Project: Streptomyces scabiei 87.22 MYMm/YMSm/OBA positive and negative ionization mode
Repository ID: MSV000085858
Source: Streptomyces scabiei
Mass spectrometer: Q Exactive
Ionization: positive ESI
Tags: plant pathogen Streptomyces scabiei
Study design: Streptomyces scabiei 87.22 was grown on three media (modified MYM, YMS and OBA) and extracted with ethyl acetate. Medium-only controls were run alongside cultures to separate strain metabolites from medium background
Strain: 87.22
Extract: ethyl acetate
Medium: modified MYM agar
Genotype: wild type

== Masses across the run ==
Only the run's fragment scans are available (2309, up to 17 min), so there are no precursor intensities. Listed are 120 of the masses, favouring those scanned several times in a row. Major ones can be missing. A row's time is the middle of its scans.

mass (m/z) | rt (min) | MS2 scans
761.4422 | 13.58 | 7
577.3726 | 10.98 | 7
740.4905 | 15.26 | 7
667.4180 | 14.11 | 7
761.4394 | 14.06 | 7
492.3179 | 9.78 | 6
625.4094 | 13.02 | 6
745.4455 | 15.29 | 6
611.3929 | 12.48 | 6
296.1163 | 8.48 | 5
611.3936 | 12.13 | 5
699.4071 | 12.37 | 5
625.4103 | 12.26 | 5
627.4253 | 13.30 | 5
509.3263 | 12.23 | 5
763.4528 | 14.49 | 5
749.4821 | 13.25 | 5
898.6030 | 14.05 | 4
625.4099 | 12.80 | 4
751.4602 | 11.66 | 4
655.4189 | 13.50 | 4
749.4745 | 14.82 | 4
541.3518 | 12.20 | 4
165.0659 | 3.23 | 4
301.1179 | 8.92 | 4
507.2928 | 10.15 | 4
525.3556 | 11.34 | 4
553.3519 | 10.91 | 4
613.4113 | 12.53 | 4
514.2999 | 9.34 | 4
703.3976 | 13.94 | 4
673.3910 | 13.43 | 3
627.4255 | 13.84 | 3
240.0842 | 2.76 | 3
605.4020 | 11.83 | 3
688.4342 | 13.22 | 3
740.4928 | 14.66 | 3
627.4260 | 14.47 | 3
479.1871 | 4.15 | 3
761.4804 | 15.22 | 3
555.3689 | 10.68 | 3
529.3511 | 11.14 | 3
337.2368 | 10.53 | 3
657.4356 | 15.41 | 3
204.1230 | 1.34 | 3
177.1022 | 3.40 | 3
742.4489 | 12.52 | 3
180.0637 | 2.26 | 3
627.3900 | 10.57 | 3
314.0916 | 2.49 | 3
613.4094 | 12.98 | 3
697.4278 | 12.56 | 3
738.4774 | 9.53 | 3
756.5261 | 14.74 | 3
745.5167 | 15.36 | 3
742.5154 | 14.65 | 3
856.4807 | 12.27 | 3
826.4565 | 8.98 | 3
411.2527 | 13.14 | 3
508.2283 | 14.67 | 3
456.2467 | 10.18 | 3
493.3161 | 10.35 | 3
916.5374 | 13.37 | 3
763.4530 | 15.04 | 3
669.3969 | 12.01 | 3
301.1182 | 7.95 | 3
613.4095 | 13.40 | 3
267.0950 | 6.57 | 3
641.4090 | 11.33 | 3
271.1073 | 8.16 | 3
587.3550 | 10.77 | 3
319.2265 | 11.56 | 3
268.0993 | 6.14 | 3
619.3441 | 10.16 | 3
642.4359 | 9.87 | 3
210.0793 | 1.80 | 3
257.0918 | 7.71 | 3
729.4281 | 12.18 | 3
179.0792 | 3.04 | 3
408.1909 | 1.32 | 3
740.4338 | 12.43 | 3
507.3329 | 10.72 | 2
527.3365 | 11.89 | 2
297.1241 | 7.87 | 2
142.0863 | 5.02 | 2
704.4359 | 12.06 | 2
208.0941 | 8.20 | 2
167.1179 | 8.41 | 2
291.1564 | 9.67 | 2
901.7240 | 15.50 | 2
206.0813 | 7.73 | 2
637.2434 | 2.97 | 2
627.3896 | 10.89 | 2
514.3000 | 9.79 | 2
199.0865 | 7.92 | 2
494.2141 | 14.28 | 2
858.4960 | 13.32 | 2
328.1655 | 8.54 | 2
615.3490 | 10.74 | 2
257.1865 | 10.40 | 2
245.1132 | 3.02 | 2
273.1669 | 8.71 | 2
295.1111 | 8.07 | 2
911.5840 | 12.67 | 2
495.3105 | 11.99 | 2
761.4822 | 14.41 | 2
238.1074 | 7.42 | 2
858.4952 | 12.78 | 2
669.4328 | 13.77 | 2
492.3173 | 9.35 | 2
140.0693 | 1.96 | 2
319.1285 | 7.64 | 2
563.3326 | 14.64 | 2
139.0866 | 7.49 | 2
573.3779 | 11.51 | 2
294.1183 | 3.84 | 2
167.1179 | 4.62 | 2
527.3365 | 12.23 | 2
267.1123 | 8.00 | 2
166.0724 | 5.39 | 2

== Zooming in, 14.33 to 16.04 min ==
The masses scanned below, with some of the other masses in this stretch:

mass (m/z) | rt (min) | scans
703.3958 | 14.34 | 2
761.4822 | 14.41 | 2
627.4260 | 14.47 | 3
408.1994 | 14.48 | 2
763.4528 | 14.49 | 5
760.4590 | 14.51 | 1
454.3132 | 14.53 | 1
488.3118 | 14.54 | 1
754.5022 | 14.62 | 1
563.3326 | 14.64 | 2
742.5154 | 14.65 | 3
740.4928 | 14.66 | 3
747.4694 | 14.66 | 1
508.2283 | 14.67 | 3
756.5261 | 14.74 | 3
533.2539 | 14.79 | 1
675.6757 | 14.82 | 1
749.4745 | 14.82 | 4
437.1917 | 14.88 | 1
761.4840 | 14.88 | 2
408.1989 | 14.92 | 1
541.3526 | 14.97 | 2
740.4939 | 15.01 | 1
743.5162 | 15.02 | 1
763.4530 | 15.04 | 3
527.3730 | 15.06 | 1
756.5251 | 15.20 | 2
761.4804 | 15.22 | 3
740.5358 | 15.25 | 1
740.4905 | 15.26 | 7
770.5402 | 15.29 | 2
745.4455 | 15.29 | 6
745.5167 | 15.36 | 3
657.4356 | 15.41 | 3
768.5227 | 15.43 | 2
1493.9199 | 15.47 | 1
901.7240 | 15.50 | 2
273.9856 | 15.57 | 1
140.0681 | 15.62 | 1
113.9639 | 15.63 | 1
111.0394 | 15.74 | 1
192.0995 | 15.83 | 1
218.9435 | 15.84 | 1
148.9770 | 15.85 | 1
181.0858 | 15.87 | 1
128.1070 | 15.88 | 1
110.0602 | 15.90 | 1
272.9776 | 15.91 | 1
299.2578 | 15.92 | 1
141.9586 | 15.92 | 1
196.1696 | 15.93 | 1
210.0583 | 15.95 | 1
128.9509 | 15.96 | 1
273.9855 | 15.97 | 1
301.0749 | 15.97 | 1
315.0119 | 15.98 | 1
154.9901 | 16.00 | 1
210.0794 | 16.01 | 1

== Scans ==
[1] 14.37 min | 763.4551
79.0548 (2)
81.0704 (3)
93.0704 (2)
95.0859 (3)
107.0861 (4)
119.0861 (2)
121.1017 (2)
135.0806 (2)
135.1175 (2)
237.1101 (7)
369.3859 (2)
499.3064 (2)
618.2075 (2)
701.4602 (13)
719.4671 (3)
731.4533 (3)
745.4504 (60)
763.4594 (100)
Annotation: Small ions: 107.0861 C8H11+, 95.0859 C7H11+. Formula: undetermined. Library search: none.

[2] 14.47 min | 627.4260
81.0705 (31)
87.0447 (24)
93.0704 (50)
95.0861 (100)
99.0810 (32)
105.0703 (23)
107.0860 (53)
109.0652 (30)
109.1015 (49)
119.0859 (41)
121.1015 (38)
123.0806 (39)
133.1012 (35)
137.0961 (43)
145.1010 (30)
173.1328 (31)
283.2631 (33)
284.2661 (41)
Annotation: Tentative formulas, best first: C38H59O7+, score 0.71. If right, neutral C38H58O7, [M+H]+. If C38H59O7+: fragment formulas: 283.2631 C18H35O2+, 173.1328 C13H17+, 145.1010 C11H13+, 137.0961 C9H13O+, 133.1012 C10H13+, 123.0806 C8H11O+, 121.1015 C9H13+, 119.0859 C9H11+, 109.1015 C8H13+, 109.0652 C7H9O+, 107.0860 C8H11+, 105.0703 C8H9+, 99.0810 C6H11O+, 95.0861 C7H11+, 93.0704 C7H9+, 87.0447 C4H7O2+, 81.0705 C6H9+. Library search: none.

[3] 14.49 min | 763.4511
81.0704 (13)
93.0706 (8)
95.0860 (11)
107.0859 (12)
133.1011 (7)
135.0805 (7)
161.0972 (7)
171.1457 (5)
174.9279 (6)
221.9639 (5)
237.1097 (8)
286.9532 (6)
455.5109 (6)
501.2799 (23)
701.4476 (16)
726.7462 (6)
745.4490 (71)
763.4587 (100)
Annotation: Small ions: 135.0805 C9H11O+, 133.1011 C10H13+, 107.0859 C8H11+, 95.0860 C7H11+, 81.0704 C6H9+. Formula: undetermined. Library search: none.

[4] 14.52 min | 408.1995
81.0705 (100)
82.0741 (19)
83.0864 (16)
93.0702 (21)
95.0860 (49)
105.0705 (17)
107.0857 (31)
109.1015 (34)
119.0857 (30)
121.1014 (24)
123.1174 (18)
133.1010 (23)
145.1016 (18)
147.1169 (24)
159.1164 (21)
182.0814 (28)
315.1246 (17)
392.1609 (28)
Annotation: Small ions: 147.1169 C11H15+, 145.1016 C11H13+, 133.1010 C10H13+, 123.1174 C9H15+, 121.1014 C9H13+, 119.0857 C9H11+, 109.1015 C8H13+, 107.0857 C8H11+, 95.0860 C7H11+, 93.0702 C7H9+. Formula: undetermined. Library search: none.

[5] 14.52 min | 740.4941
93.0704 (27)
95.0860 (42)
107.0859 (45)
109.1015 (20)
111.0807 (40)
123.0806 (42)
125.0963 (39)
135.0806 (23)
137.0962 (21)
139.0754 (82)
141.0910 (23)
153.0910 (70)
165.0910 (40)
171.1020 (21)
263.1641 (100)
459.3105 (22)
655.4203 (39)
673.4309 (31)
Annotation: Ion C40H70NO11+, likely [M+NH4]+ of C40H66O11; structure open. (p = 0.89).
Peak assignments:
93.0704 C7H9+
95.0860 C7H11+
107.0859 C8H11+
109.1015 C8H13+
111.0807 C7H11O+
123.0806 C8H11O+
125.0963 C8H13O+
135.0806 C9H11O+
137.0962 C9H13O+
139.0754 C8H11O2+
141.0910 C8H13O2+
153.0910 C9H13O2+
165.0910 C10H13O2+
171.1020 C9H15O3+
263.1641 C16H23O3+
459.3105 C28H43O5+
655.4203 C39H59O8+
673.4309 C39H61O9+

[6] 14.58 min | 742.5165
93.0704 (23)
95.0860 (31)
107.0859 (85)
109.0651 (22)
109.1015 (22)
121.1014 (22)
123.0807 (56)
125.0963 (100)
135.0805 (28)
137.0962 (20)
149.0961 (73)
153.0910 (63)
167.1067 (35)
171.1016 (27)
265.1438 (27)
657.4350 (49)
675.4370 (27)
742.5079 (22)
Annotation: Small ions: 171.1016 C9H15O3+, 149.0961 C10H13O+, 137.0962 C9H13O+, 135.0805 C9H11O+, 125.0963 C8H13O+, 123.0807 C8H11O+, 121.1014 C9H13+, 109.1015 C8H13+, 109.0651 C7H9O+, 107.0859 C8H11+, 95.0860 C7H11+, 93.0704 C7H9+. Tentative formulas, best first: C44H73NO6P+, score 0.39. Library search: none.

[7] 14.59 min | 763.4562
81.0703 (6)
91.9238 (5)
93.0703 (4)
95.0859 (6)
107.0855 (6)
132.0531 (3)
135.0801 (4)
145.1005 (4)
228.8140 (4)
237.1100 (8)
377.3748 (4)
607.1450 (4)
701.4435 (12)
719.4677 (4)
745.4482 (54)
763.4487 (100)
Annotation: Mass differences fit H2O to 745.4482. Small ions: 107.0855 C8H11+, 95.0859 C7H11+, 93.0703 C7H9+, 81.0703 C6H9+. Formula: undetermined. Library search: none.

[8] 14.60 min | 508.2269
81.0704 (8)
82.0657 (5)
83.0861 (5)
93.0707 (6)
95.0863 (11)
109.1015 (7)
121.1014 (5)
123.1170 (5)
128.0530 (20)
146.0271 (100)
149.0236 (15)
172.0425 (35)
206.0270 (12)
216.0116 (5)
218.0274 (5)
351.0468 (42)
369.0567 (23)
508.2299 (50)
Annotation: Small ions: 121.1014 C9H13+, 109.1015 C8H13+, 82.0657 C5H8N+, 81.0704 C6H9+. Formula: undetermined. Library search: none.

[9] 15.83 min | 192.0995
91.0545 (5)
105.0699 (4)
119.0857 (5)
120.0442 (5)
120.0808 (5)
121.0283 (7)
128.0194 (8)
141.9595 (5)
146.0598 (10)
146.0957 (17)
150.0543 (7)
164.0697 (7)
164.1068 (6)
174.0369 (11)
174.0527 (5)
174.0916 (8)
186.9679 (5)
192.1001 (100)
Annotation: Mass differences fit C2H4 to 164.0697. Small ions: 146.0598 C9H8NO+, 120.0808 C8H10N+, 120.0442 C7H6NO+. Formula: undetermined. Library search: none.

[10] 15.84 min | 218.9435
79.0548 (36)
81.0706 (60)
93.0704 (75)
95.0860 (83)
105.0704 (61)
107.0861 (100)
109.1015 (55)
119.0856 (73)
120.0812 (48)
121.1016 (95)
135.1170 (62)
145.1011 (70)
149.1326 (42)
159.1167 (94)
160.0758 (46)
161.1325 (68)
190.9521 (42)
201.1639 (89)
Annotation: Formula: undetermined. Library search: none.

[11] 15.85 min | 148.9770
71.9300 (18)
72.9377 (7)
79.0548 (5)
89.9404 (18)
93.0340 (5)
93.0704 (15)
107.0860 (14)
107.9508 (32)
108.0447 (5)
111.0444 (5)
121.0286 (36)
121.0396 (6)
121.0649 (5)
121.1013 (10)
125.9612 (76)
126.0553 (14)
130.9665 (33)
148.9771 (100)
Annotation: Probably not a sample metabolite as such: iron adduct ion, FeC2H7NO3+. (p = 0.97)

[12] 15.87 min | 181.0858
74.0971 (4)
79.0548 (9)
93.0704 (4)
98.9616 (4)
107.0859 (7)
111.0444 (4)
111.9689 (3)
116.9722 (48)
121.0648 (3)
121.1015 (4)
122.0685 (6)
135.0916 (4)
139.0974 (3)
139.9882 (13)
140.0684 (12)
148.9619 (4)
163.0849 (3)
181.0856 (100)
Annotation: Ion C10H13O3+, likely [M+H]+ of C10H12O3; structure open.

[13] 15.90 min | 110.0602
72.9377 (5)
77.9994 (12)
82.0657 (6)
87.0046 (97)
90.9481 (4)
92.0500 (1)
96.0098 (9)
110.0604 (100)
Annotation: Best ion formula, uncertain: C6H8NO+. Much of the strong signal is not assigned to this ion.

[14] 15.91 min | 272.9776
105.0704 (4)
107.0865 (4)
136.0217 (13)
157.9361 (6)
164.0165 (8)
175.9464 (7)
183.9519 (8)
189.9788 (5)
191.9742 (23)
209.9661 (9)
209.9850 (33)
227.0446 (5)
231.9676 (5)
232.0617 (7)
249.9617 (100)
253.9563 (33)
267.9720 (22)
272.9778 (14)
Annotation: Reads as inorganic or metal-containing ion. (p = 0.80)

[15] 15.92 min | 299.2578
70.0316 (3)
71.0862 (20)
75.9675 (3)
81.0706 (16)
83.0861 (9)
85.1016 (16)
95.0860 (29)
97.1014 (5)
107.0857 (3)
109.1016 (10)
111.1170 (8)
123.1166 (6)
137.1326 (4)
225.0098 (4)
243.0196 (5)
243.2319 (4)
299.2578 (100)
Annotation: Tentatively the lipid MG 15:0 (C18H36O4, [M+H-H2O]+). (p = 0.61).
Peak assignments:
71.0862 C5H11+
81.0706 C6H9+
83.0861 C6H11+
85.1016 C6H13+
95.0860 C7H11+
97.1014 C7H13+
107.0857 C8H11+
109.1016 C8H13+
111.1170 C8H15+
123.1166 C9H15+
137.1326 C10H17+
243.2319 C15H31O2+ (C3H4O lost)
299.2578 C18H35O3+ (precursor)

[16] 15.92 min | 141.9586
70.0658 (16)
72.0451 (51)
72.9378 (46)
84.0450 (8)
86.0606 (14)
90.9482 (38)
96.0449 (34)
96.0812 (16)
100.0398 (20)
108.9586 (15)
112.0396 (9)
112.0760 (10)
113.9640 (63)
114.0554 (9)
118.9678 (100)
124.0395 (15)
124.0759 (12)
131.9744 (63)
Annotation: Probably not a sample metabolite as such: chromium adduct ion, CrC2H4NO3+. (p = 0.67)

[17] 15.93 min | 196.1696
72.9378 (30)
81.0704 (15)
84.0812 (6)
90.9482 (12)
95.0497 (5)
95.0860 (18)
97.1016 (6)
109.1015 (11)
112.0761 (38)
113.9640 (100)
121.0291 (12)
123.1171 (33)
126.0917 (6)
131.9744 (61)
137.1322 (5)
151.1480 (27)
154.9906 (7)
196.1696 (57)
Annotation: Best ion formula, uncertain: C12H22NO+. Much of the strong signal is not assigned to this ion.

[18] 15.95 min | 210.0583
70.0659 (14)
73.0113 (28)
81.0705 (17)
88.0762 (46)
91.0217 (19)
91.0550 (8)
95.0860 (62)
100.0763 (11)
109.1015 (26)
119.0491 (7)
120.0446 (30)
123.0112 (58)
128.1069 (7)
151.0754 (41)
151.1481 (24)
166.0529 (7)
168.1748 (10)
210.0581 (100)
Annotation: Small ions: 95.0860 C7H11+. Formula: undetermined. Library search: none.

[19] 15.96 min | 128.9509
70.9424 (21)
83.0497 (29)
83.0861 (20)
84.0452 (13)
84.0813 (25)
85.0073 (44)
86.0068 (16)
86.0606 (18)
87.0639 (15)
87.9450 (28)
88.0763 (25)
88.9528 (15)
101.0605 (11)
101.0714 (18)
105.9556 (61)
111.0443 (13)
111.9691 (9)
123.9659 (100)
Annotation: Formula: undetermined. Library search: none.

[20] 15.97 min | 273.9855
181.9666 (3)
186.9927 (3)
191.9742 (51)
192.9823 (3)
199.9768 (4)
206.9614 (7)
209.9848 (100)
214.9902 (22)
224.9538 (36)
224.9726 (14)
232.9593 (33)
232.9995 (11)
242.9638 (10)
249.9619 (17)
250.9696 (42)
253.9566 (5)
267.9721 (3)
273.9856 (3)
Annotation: Reads as inorganic or metal-containing ion. (p = 0.80)

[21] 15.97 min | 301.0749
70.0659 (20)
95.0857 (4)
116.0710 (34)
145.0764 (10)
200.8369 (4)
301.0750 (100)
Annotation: Small ions: 145.0764 C9H9N2+, 95.0857 C7H11+. Formula: undetermined. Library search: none.

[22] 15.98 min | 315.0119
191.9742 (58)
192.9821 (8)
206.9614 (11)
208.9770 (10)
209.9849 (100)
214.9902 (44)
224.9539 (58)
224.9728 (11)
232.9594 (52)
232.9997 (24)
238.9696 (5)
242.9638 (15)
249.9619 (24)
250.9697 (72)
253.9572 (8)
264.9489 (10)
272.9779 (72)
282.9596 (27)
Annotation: Reads as inorganic or metal-containing ion. (p = 0.80)

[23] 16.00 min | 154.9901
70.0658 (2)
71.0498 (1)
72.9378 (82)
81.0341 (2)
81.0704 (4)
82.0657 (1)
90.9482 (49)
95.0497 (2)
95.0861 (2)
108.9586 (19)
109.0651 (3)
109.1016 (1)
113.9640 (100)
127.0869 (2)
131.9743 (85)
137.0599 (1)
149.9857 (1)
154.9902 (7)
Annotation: Reads as inorganic or metal-containing ion. (p = 0.80)

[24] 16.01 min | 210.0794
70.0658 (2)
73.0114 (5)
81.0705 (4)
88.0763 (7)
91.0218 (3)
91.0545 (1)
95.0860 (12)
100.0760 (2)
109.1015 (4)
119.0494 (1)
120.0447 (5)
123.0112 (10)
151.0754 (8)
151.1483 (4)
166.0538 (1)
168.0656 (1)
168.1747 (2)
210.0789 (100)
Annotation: [M+H]+ of C7H15NO4S; probably 3[N-Morpholino]propane sulfonic acid, O=S(=O)(O)CCCN1CCOCC1 or a near isomer. (p = 0.75).
Peak assignments:
70.0658 C4H8N+
73.0114 C3H5S+
81.0705 C6H9+
88.0763 C4H10NO+
91.0218 C3H7OS+
91.0545 C7H7+
95.0860 C7H11+
100.0760 C5H10NO+
120.0447 C7H6NO+
123.0112 C3H7O3S+ (C4H9NO lost)
166.0538 C5H12NO3S+ (C2H4O lost)
210.0789 C7H16NO4S+ (precursor)
Possible structures (probability):
3[N-Morpholino]propane sulfonic acid, O=S(=O)(O)CCCN1CCOCC1 as [M+H]+ 0.24
3-[bis(2-hydroxyethyl)amino]propane-1-sulfonic acid, O=S(=O)(O)CCCN(CCO)CCO as [M+H-H2O]+ 0.09
none of these 0.67

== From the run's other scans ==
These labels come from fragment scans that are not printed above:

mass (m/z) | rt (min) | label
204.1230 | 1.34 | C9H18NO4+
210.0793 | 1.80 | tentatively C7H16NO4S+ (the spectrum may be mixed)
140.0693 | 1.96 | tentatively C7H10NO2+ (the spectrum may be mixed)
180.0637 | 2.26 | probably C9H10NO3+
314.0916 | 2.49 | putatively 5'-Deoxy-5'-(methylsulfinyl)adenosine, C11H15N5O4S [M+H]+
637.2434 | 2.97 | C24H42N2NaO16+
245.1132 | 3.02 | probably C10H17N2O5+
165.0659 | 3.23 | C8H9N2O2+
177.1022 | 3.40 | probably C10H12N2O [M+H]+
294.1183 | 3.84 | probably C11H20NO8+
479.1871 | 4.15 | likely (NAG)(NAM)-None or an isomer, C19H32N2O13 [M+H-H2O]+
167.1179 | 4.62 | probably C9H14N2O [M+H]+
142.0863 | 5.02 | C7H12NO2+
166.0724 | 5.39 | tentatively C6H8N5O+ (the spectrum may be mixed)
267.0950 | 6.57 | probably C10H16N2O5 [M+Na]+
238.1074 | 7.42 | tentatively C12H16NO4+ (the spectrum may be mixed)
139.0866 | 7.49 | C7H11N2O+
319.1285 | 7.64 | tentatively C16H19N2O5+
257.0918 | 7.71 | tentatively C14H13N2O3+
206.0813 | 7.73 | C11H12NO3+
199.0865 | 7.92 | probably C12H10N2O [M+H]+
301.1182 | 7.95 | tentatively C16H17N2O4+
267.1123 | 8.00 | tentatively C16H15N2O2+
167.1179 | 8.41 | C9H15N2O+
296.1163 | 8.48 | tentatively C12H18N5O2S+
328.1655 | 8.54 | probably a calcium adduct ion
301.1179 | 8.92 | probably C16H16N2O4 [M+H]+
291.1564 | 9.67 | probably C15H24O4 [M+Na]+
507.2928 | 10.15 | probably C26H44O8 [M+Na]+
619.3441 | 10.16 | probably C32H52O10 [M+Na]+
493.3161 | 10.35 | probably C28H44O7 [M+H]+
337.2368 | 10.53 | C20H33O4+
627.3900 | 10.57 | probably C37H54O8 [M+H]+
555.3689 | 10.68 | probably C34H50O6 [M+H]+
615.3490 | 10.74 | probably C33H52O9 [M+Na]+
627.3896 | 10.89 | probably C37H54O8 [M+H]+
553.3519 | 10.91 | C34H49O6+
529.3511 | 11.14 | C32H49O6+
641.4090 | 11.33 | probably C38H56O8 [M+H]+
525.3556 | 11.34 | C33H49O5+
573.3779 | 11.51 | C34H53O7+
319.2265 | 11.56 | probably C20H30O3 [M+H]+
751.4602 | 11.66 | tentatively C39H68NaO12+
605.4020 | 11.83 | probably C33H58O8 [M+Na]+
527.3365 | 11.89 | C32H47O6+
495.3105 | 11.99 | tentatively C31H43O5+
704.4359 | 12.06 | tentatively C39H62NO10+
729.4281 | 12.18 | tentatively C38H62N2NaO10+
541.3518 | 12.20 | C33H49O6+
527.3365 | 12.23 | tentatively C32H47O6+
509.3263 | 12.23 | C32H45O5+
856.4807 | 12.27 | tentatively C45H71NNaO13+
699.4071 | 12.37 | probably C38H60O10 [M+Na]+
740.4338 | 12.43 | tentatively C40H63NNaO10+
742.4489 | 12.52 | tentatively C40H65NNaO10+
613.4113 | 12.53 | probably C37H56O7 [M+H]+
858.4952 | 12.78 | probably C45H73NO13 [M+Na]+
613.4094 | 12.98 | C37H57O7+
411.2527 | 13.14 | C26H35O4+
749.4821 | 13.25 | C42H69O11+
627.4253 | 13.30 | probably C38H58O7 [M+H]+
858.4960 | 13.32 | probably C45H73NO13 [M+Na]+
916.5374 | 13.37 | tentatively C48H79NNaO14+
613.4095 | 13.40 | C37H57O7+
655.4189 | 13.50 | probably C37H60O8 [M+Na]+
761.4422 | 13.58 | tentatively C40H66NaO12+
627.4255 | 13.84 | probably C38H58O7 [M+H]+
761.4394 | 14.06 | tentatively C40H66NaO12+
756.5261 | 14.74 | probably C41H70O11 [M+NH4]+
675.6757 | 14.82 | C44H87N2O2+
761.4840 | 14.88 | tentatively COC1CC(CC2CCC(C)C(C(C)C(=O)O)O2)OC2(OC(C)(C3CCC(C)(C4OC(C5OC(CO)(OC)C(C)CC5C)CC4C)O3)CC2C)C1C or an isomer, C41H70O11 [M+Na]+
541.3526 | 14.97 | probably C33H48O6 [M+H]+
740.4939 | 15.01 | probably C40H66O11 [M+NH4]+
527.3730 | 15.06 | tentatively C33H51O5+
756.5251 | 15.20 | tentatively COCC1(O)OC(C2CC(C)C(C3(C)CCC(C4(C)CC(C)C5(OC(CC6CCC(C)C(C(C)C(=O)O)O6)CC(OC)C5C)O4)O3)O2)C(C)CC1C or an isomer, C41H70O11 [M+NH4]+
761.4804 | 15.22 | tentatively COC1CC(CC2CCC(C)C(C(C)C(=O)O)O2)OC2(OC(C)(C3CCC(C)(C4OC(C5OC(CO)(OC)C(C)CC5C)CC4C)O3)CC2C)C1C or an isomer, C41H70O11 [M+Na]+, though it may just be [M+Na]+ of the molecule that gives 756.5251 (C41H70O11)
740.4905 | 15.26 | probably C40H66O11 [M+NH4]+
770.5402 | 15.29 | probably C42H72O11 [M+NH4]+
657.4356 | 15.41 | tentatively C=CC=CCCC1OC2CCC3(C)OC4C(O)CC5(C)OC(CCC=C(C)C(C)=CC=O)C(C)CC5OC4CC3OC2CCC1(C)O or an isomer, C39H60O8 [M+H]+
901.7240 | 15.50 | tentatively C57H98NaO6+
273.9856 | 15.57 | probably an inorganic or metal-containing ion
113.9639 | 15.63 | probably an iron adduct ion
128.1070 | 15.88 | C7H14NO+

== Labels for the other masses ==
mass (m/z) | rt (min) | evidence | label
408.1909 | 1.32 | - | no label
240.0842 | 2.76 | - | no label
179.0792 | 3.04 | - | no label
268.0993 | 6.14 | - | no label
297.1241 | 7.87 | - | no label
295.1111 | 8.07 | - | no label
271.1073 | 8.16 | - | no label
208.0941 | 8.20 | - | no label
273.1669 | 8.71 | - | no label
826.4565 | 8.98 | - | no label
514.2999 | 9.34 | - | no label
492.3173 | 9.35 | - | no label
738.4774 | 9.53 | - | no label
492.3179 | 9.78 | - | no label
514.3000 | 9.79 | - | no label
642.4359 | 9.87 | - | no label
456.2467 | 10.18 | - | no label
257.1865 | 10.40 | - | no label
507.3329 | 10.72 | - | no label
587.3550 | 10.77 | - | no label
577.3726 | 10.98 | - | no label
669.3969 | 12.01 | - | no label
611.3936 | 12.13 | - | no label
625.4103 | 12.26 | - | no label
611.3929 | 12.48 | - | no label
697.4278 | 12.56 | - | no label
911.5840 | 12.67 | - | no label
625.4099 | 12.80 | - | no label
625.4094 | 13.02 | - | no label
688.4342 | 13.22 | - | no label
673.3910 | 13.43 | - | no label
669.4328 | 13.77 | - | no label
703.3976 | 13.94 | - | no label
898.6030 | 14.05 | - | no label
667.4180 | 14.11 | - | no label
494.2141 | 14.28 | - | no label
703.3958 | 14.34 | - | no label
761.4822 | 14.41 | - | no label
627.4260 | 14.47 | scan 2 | no label
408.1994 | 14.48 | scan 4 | no label
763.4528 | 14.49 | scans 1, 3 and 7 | no label
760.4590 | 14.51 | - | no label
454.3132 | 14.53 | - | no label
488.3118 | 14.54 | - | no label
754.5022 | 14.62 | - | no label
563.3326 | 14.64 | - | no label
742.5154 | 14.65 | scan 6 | no label
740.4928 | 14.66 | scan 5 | probably C40H66O11 [M+NH4]+
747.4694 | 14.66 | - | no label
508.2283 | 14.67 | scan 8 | no label
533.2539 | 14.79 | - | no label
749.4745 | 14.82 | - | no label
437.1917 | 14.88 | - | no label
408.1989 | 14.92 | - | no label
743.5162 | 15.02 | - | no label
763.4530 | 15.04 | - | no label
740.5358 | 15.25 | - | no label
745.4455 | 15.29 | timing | probably [M+Na]+ of the molecule that gives 740.4905 (C40H66O11)
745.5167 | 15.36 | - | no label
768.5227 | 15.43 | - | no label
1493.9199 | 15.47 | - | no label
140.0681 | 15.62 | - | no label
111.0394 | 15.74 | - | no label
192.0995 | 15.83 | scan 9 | no label
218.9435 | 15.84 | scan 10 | no label
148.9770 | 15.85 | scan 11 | probably an iron adduct ion
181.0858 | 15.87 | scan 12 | probably C10H12O3 [M+H]+
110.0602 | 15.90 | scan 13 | tentatively C6H8NO+ (the spectrum may be mixed)
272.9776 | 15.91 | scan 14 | probably an inorganic or metal-containing ion
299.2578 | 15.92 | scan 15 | tentatively MG 15:0, C18H36O4 [M+H-H2O]+
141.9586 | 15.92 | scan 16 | probably a chromium adduct ion
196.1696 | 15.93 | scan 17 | tentatively C12H22NO+ (the spectrum may be mixed)
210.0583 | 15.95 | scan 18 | no label
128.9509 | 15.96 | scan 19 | no label
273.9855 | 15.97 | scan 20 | probably an inorganic or metal-containing ion
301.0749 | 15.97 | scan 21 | no label
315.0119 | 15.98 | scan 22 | probably an inorganic or metal-containing ion
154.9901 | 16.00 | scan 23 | probably an inorganic or metal-containing ion
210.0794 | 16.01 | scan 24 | likely 3[N-Morpholino]propane sulfonic acid or an isomer, C7H15NO4S [M+H]+, usually a lab contaminant

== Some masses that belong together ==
- At 15.26 min, 2 masses probably come from one molecule, C40H66O11: 740.4905 [M+NH4]+ and 745.4455 [M+Na]+.